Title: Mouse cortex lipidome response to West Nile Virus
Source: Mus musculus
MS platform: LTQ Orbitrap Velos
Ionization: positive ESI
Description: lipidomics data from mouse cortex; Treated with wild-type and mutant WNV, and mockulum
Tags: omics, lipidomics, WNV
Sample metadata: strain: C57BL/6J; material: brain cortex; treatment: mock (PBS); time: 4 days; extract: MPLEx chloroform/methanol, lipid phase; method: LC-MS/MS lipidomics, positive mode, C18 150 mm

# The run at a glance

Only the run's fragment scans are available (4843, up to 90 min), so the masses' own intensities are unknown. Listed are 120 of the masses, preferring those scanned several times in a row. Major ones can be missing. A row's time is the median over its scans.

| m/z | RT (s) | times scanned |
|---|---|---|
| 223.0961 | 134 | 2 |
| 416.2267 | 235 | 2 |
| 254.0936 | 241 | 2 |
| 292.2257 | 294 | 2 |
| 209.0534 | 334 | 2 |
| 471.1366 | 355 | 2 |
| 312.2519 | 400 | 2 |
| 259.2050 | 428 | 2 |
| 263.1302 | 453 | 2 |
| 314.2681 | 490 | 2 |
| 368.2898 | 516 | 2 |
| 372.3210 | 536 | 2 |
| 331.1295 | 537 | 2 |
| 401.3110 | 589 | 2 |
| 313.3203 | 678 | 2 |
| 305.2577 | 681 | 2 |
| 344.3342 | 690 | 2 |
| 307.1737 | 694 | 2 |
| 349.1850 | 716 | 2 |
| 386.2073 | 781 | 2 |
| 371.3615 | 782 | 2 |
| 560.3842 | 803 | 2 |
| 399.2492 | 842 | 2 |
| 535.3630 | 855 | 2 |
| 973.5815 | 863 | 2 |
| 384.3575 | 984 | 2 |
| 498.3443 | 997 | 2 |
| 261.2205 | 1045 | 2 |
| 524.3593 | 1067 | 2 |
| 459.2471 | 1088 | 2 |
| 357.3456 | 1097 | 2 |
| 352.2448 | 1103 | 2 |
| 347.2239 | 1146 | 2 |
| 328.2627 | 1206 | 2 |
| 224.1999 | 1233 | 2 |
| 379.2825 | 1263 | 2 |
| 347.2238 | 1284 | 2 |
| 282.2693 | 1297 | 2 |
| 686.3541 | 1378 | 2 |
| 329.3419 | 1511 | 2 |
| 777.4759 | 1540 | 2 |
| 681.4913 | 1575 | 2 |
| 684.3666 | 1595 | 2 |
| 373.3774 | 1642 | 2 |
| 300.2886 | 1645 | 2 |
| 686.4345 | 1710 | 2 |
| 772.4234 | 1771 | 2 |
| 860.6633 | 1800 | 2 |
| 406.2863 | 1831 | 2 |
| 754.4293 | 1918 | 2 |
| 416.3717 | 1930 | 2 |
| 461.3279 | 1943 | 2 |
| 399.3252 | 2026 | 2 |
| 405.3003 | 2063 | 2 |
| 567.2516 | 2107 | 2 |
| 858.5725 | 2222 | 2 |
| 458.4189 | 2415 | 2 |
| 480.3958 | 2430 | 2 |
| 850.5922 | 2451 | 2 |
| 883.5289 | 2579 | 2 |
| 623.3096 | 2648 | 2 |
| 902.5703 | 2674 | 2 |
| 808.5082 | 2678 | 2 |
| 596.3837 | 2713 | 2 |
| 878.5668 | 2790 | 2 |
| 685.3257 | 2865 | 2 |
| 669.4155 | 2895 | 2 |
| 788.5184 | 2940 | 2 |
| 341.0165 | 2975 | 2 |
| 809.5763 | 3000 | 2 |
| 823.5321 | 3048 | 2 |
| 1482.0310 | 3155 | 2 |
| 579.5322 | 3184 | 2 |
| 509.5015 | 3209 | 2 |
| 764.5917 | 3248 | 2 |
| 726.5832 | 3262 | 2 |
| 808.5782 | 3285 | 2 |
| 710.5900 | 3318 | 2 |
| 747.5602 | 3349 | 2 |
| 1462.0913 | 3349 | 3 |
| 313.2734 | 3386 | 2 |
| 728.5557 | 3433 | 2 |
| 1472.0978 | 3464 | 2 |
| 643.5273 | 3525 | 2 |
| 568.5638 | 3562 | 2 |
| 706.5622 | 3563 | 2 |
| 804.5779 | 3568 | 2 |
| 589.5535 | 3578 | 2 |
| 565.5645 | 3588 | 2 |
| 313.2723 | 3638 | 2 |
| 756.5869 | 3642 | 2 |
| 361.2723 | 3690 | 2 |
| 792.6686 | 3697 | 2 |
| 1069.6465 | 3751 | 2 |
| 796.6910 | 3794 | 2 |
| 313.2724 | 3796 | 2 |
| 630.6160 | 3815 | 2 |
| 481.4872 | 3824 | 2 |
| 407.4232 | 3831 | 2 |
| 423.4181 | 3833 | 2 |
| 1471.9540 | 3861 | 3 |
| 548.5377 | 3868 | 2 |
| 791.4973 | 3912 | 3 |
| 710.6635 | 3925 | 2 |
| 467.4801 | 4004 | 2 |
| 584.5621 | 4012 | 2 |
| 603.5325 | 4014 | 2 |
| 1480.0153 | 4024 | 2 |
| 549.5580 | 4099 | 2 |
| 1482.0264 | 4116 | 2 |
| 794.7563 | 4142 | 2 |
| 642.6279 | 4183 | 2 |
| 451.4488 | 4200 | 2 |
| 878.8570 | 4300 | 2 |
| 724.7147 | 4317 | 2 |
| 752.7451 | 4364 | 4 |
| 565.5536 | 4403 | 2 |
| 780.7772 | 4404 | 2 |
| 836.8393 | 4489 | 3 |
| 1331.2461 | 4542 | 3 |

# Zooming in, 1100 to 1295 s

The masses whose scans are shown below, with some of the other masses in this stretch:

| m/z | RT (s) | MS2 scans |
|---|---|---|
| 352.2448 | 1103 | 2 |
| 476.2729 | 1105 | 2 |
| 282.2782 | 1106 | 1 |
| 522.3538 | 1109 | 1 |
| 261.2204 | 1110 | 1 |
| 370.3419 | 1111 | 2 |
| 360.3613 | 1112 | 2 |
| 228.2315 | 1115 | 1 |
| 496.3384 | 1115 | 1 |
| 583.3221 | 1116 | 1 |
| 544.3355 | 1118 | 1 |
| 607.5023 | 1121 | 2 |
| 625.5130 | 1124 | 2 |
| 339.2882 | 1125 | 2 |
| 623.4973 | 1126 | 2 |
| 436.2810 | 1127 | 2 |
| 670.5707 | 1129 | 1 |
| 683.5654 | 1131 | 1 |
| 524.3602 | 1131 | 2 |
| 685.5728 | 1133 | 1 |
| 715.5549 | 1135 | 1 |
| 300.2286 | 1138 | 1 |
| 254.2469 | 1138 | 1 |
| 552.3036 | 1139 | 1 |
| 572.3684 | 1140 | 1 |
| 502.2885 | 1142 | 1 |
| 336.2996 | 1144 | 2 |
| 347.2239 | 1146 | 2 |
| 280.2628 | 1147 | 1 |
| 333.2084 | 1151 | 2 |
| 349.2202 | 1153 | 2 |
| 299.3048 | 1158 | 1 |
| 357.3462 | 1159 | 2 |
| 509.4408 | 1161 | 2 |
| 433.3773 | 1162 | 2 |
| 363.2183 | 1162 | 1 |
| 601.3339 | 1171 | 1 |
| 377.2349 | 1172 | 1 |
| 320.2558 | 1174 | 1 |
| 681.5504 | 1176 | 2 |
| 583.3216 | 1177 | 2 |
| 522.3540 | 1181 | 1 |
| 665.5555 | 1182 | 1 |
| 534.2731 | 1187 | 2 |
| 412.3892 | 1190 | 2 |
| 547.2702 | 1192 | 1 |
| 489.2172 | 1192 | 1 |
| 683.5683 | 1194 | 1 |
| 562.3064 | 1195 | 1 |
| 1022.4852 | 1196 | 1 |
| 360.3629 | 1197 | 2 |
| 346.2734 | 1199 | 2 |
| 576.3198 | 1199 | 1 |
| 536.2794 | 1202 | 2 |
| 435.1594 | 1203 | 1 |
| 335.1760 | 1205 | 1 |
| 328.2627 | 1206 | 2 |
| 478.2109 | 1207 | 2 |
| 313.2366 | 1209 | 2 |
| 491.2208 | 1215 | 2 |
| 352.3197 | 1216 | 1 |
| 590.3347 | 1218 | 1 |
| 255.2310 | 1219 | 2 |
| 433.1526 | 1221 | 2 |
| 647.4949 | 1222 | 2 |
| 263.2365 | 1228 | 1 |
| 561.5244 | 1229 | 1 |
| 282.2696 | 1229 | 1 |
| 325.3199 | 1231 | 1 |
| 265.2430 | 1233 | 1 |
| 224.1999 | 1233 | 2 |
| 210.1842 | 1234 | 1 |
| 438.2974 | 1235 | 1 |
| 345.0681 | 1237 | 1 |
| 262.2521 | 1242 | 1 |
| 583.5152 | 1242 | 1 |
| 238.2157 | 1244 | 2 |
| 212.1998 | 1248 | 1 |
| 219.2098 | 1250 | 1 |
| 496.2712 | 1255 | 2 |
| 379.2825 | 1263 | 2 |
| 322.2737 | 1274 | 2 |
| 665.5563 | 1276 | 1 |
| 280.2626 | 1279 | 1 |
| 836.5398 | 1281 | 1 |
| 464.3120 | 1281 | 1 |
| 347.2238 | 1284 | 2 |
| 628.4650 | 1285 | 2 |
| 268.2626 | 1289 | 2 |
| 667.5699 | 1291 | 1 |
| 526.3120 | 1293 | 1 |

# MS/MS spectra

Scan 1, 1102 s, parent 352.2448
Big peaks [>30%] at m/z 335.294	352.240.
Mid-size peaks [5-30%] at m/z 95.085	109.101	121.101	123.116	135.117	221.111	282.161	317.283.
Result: Small ions: 135.117 C10H15+, 123.116 C9H15+, 121.101 C9H13+, 109.101 C8H13+, 95.085 C7H11+. No formula scored well. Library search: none.

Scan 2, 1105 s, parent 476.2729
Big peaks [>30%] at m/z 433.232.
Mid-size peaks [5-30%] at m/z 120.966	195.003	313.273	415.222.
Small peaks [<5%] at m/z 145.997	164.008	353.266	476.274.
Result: [M+Na]+ of LPE 16:0, C21H44NO7P; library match, given at the level the spectrum supports. The spectrum gives chain length, not branching or attachment site. Compound class: lysophosphatidylethanolamine.

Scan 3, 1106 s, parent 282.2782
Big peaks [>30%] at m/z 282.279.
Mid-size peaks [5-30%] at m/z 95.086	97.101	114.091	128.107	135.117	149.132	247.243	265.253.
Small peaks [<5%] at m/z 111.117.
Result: Mass differences fit NH3 to 265.253, H2O + NH3 to 247.243. A weak lead: FA 18:1 amide, C18H35NO, [M+H]+.

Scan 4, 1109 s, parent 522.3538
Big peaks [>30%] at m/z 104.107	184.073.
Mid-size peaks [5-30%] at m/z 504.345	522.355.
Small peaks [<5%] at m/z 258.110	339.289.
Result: Lipid: LPC 18:1 (C26H52NO7P, [M+H]+). The chain is known only by its carbons and double bonds.

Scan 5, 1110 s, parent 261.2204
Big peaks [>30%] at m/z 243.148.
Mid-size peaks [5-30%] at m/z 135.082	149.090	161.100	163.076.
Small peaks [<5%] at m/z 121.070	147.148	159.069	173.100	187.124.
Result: Composition C18H29O+; not identified further. A better scan would help confirm this. Much of the strong signal is not assigned to this ion.

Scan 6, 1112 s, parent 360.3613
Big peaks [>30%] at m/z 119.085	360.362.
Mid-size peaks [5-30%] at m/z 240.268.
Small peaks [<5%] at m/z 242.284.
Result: C25H46N+; most likely C25H46N as [M]+. No structure assigned. Class: Benzene and substituted derivatives.
Chance of each structure for C25H46N [M]+:
  (4-ethylphenyl)methyl-dimethyl-tetradecylazanium, CCCCCCCCCCCCCC[N+](C)(C)Cc1ccc(CC)cc1 (0.60)
  something else (0.40)

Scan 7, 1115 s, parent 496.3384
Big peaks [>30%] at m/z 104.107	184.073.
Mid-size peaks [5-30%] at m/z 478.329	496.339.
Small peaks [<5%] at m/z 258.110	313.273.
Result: Lipid: LPC 16:0 (C24H50NO7P, [M+H]+).

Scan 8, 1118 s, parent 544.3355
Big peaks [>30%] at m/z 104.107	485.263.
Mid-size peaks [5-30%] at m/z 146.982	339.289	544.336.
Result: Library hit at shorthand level: LPC 18:1 | C26H52NO7P | [M+Na]+. Double-bond position and branching are not determined. (lysophosphatidylcholine)

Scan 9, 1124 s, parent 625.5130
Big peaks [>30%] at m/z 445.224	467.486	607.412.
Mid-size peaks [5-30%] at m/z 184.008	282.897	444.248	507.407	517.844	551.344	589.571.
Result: Best ion formula, uncertain: C36H69N2O6+. Another ion of the same compound would help confirm this. Much of the strong signal is not assigned to this ion.

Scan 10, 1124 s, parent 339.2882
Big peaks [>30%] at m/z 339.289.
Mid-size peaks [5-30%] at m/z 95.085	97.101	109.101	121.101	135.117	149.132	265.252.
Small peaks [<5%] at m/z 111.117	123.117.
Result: C21H39O3+; most likely C21H40O4 as [M+H-H2O]+. No structure assigned.

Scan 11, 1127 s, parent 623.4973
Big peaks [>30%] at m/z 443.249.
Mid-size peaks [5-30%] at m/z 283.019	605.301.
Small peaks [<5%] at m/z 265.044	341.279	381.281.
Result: Best ion formula, uncertain: C36H67N2O6+. Another ion of the same compound would help confirm this. Much of the strong signal is not assigned to this ion.

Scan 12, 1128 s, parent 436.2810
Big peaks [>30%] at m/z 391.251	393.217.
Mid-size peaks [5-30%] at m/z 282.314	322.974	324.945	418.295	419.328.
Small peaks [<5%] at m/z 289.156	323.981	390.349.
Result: Composition C21H43NO6P+; not identified further. A better scan would help confirm this. Much of the strong signal is not assigned to this ion.

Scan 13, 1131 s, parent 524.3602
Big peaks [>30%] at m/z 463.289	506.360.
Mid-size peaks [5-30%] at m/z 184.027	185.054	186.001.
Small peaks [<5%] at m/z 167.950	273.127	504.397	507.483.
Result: Best ion formula, uncertain: C26H53NO7P+. The selected precursor is its M+2 isotope peak.

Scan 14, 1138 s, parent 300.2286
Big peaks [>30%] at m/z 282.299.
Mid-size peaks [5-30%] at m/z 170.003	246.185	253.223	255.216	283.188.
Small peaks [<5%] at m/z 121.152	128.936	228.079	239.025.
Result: Composition C18H31NNaO+; not identified further. Another ion of the same compound would help confirm this.

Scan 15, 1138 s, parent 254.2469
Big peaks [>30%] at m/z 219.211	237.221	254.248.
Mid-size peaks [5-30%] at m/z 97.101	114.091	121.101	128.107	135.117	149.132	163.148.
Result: C16H32NO+; most likely C16H31NO as [M+H]+. No structure assigned. Class: Fatty Acyls.

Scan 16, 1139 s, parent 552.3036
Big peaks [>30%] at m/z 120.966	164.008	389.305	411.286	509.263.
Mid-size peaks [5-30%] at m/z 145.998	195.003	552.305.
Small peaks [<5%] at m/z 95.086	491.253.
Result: Lipid LPE 22:4 (C27H48NO7P, [M+Na]+); chains and positions are not fixed.

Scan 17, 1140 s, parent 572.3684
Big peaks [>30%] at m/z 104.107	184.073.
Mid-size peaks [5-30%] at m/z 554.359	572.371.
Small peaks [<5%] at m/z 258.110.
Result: Level 3: LPC 22:4 | C30H54NO7P | [M+H]+. The chain is known only by its carbons and double bonds.

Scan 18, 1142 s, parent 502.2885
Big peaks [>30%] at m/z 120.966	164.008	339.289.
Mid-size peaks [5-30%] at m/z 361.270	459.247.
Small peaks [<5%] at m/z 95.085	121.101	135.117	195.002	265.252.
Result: C23H46NNaO7P+; most likely C23H46NO7P as [M+Na]+. No structure assigned. Class: Glycerophospholipids.

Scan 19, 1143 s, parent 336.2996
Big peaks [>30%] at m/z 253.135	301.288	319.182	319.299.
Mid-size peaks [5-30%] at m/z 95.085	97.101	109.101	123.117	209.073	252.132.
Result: Small ions: 123.117 C9H15+, 109.101 C8H13+, 97.101 C7H13+, 95.085 C7H11+. No formula scored well. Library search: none.

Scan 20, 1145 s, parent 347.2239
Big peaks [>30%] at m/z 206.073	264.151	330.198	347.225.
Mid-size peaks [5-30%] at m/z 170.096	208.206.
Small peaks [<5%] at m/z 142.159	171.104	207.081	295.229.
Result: Mass differences fit NH3 to 330.198. Best ion formula, uncertain: C21H32ClN2+.

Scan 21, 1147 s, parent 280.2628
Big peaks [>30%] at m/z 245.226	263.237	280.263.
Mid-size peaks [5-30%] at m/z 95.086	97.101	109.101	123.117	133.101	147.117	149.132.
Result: Mass differences fit NH3 to 263.237, H2O + NH3 to 245.226. Likely the lipid FA 18:2 amide (C18H33NO, [M+H]+).

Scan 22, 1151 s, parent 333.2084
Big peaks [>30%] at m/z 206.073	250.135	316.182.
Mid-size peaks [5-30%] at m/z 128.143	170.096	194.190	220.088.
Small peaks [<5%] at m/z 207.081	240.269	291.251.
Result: Mass differences fit NH3 to 316.182. Small ions: 170.096 C12H12N+, 128.143 C8H18N+. Candidate ion formulas, none certain: C20H30ClN2+, score 0.26. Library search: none.

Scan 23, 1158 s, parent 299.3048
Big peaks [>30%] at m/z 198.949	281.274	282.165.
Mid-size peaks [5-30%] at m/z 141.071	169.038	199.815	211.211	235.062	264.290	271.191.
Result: Best ion formula, uncertain: C18H39N2O+. A better scan would help confirm this. Much of the strong signal is not assigned to this ion.

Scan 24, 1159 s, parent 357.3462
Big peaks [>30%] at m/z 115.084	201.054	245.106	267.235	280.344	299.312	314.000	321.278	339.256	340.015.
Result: Best ion formula, uncertain: C21H45N2O2+. A better scan would help confirm this. Much of the strong signal is not assigned to this ion.

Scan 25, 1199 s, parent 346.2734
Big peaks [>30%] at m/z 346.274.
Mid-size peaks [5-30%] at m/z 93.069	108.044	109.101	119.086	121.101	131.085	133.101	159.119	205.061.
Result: Composition C22H36NO2+; not identified further.
Chance of each structure for C22H35NO2 [M+H]+:
  Himbacine, CC1OC(=O)C2CC3CCCCC3C(C=CC3CCCC(C)N3C)C12 (0.23)
  Dihydroatisine, C=C1C2CCC3(CCC4C5(C)CCCC4(CN(CCO)C5)C3C2)C1O (0.14)
  something else (0.63)

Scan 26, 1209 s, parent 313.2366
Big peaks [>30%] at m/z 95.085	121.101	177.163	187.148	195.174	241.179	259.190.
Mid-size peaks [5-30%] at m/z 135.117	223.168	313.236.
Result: Best ion formula, uncertain: C18H33O4+.
Chance of each structure for C18H32O4 [M+H]+:
  1,6-dioxacycloicosane-7,20-dione, O=C1CCCCCCCCCCCCC(=O)OCCCCO1 (0.38)
  something else (0.62)

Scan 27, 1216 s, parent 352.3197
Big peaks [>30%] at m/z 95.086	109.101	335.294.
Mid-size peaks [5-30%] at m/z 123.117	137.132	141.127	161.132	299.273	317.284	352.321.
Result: Composition C22H42NO2+; not identified further.

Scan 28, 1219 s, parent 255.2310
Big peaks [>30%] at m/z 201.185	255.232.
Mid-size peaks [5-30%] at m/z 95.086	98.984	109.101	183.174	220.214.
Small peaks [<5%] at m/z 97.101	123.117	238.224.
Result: Composition C16H31O2+; not identified further.

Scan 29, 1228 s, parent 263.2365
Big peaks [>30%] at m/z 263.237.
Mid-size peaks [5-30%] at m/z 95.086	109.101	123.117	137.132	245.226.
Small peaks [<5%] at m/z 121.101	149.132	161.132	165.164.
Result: Composition C18H31O+; not identified further. Class: Fatty Acyls.

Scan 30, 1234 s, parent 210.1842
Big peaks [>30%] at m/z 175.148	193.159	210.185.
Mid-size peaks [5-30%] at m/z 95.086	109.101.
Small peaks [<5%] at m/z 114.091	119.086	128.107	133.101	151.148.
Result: Composition C13H24NO+; not identified further.

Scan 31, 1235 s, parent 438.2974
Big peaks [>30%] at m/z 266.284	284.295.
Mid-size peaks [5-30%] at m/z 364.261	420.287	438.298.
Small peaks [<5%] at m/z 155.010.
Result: LPE O-16:1, C21H44NO6P, [M+H]+ (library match). The chain is known only by its carbons and double bonds. (ether lysophosphatidylethanolamine)

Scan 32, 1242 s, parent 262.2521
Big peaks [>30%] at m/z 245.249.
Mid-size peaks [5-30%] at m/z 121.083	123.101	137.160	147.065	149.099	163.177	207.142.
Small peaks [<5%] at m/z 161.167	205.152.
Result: Best ion formula, uncertain: C18H32N+. Another ion of the same compound would help confirm this. Much of the strong signal is not assigned to this ion.

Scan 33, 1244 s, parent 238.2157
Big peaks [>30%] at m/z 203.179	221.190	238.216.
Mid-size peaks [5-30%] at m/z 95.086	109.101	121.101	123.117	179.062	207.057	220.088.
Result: Composition C15H28NO+; not identified further.

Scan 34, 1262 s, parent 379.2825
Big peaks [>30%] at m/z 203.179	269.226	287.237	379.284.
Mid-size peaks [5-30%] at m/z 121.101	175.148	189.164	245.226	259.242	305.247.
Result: C23H39O4+; most likely C23H38O4 as [M+H]+. No structure assigned. Class: Glycerolipids.

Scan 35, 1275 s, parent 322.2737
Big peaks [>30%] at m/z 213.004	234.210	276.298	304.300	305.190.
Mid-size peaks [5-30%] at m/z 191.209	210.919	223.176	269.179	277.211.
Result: Best ion formula, uncertain: C20H36NO2+. A better scan would help confirm this. Much of the strong signal is not assigned to this ion.

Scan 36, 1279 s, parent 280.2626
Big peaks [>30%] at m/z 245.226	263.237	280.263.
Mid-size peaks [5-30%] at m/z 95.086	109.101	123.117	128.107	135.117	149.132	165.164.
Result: Mass differences fit NH3 to 263.237, H2O + NH3 to 245.226. A weak lead: FA 18:2 amide, C18H33NO, [M+H]+.

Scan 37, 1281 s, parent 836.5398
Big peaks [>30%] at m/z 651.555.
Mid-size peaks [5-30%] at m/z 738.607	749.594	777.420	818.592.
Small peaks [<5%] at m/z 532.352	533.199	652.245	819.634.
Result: Composition C46H79NO10P+; not identified further. Class: Glycerophospholipids. A better scan would help confirm this.

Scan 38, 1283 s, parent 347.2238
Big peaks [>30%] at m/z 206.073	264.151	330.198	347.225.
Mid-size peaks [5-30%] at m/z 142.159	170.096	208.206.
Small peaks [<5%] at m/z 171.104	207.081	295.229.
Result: Mass differences fit NH3 to 330.198. Best ion formula, uncertain: C21H32ClN2+.

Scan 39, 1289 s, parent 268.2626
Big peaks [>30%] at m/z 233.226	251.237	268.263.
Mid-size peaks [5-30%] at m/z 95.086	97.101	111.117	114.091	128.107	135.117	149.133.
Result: Mass differences fit NH3 to 251.237, H2O + NH3 to 233.226. A weak lead: FA 17:1 amide, C17H33NO, [M+H]+.

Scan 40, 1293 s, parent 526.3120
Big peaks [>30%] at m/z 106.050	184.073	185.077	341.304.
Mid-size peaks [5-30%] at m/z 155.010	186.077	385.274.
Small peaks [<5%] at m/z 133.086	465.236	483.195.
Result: A weak lead: LPS 18:0, C24H48NO9P, [M+H]+.

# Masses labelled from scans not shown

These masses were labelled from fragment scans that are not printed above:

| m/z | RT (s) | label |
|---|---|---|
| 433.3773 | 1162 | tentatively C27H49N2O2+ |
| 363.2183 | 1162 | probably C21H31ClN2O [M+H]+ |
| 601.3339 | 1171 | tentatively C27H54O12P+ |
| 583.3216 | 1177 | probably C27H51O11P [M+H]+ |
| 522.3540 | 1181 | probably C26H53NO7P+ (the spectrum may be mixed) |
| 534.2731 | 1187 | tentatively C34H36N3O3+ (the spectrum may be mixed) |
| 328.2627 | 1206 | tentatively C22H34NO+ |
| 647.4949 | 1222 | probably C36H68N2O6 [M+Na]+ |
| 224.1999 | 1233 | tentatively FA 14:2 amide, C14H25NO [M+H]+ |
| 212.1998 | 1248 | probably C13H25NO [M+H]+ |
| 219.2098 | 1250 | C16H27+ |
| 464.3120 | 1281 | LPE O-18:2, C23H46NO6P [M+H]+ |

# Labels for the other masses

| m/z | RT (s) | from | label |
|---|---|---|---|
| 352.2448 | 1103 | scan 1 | unknown |
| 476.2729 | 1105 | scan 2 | putatively LPE 16:0, C21H44NO7P [M+Na]+ |
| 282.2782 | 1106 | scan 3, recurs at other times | tentatively FA 18:1 amide, C18H35NO [M+H]+, usually a lab contaminant (perhaps background, or a peak's tail) |
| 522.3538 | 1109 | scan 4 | LPC 18:1, C26H52NO7P [M+H]+ |
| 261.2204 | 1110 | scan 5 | probably C18H29O+ (the spectrum may be mixed) |
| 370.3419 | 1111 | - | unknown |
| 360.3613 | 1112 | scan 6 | probably C25H46N [M]+ |
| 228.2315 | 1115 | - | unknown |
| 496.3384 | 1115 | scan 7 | LPC 16:0, C24H50NO7P [M+H]+ |
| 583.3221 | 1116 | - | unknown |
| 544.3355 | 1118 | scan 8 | putatively LPC 18:1, C26H52NO7P [M+Na]+ |
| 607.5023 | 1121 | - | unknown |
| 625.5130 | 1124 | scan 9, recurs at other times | tentatively C36H69N2O6+ (the spectrum may be mixed) (perhaps background, or a peak's tail) |
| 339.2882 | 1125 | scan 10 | probably C21H40O4 [M+H-H2O]+ |
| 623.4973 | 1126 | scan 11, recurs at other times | tentatively C36H67N2O6+ (the spectrum may be mixed) (perhaps background, or a peak's tail) |
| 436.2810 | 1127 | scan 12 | probably C21H43NO6P+ (the spectrum may be mixed) |
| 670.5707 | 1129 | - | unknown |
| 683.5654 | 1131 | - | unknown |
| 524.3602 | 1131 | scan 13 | perhaps an isotope peak of C26H53NO7P+ |
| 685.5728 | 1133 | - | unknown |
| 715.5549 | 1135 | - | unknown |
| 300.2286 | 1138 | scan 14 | probably C18H31NNaO+ |
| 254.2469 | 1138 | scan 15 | probably C16H31NO [M+H]+ |
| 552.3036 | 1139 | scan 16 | LPE 22:4, C27H48NO7P [M+Na]+ |
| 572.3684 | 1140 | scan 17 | LPC 22:4, C30H54NO7P [M+H]+ |
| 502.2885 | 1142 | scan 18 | probably C23H46NO7P [M+Na]+ |
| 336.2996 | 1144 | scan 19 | unknown |
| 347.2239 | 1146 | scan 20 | tentatively C21H32ClN2+ |
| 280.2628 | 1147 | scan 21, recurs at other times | likely FA 18:2 amide, C18H33NO [M+H]+ (perhaps background, or a peak's tail) |
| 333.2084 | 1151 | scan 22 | unknown |
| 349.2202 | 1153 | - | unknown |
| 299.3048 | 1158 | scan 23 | tentatively C18H39N2O+ (the spectrum may be mixed) |
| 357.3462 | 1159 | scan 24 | tentatively C21H45N2O2+ (the spectrum may be mixed) |
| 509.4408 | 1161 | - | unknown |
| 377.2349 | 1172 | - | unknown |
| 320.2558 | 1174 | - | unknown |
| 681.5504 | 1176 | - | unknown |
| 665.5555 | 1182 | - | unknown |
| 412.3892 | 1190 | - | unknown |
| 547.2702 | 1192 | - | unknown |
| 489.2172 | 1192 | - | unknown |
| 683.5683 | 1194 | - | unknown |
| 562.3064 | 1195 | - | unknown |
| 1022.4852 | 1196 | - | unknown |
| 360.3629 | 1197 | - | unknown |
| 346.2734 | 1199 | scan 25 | C22H36NO2+ |
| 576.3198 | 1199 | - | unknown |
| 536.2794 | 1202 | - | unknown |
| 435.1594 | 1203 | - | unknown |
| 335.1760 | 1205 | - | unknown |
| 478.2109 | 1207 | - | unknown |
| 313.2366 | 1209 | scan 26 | tentatively C18H33O4+ |
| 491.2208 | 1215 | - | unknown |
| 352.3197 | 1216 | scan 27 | C22H42NO2+ |
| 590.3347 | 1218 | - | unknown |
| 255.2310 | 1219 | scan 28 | C16H31O2+ |
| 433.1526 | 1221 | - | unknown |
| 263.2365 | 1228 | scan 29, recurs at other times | C18H31O+ (perhaps background, or a peak's tail) |
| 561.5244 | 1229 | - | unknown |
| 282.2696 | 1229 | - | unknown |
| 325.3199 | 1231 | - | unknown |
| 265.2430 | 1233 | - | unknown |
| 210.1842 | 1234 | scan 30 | C13H24NO+ |
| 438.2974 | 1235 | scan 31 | putatively LPE O-16:1, C21H44NO6P [M+H]+ |
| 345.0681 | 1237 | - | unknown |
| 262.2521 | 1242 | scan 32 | tentatively C18H32N+ (the spectrum may be mixed) |
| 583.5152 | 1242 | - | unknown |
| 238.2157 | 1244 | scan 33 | C15H28NO+ |
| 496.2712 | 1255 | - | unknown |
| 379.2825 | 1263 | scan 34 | probably C23H38O4 [M+H]+ |
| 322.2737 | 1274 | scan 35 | tentatively C20H36NO2+ (the spectrum may be mixed) |
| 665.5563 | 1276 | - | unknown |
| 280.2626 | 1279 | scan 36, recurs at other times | tentatively FA 18:2 amide, C18H33NO [M+H]+ (perhaps background, or a peak's tail) |
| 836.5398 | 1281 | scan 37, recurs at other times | probably C46H79NO10P+ (perhaps background, or a peak's tail) |
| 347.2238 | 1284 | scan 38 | tentatively C21H32ClN2+ |
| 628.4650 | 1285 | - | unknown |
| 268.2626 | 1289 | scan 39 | tentatively FA 17:1 amide, C17H33NO [M+H]+, usually a lab contaminant |
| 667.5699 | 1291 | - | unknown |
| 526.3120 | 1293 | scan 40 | tentatively LPS 18:0, C24H48NO9P [M+H]+ |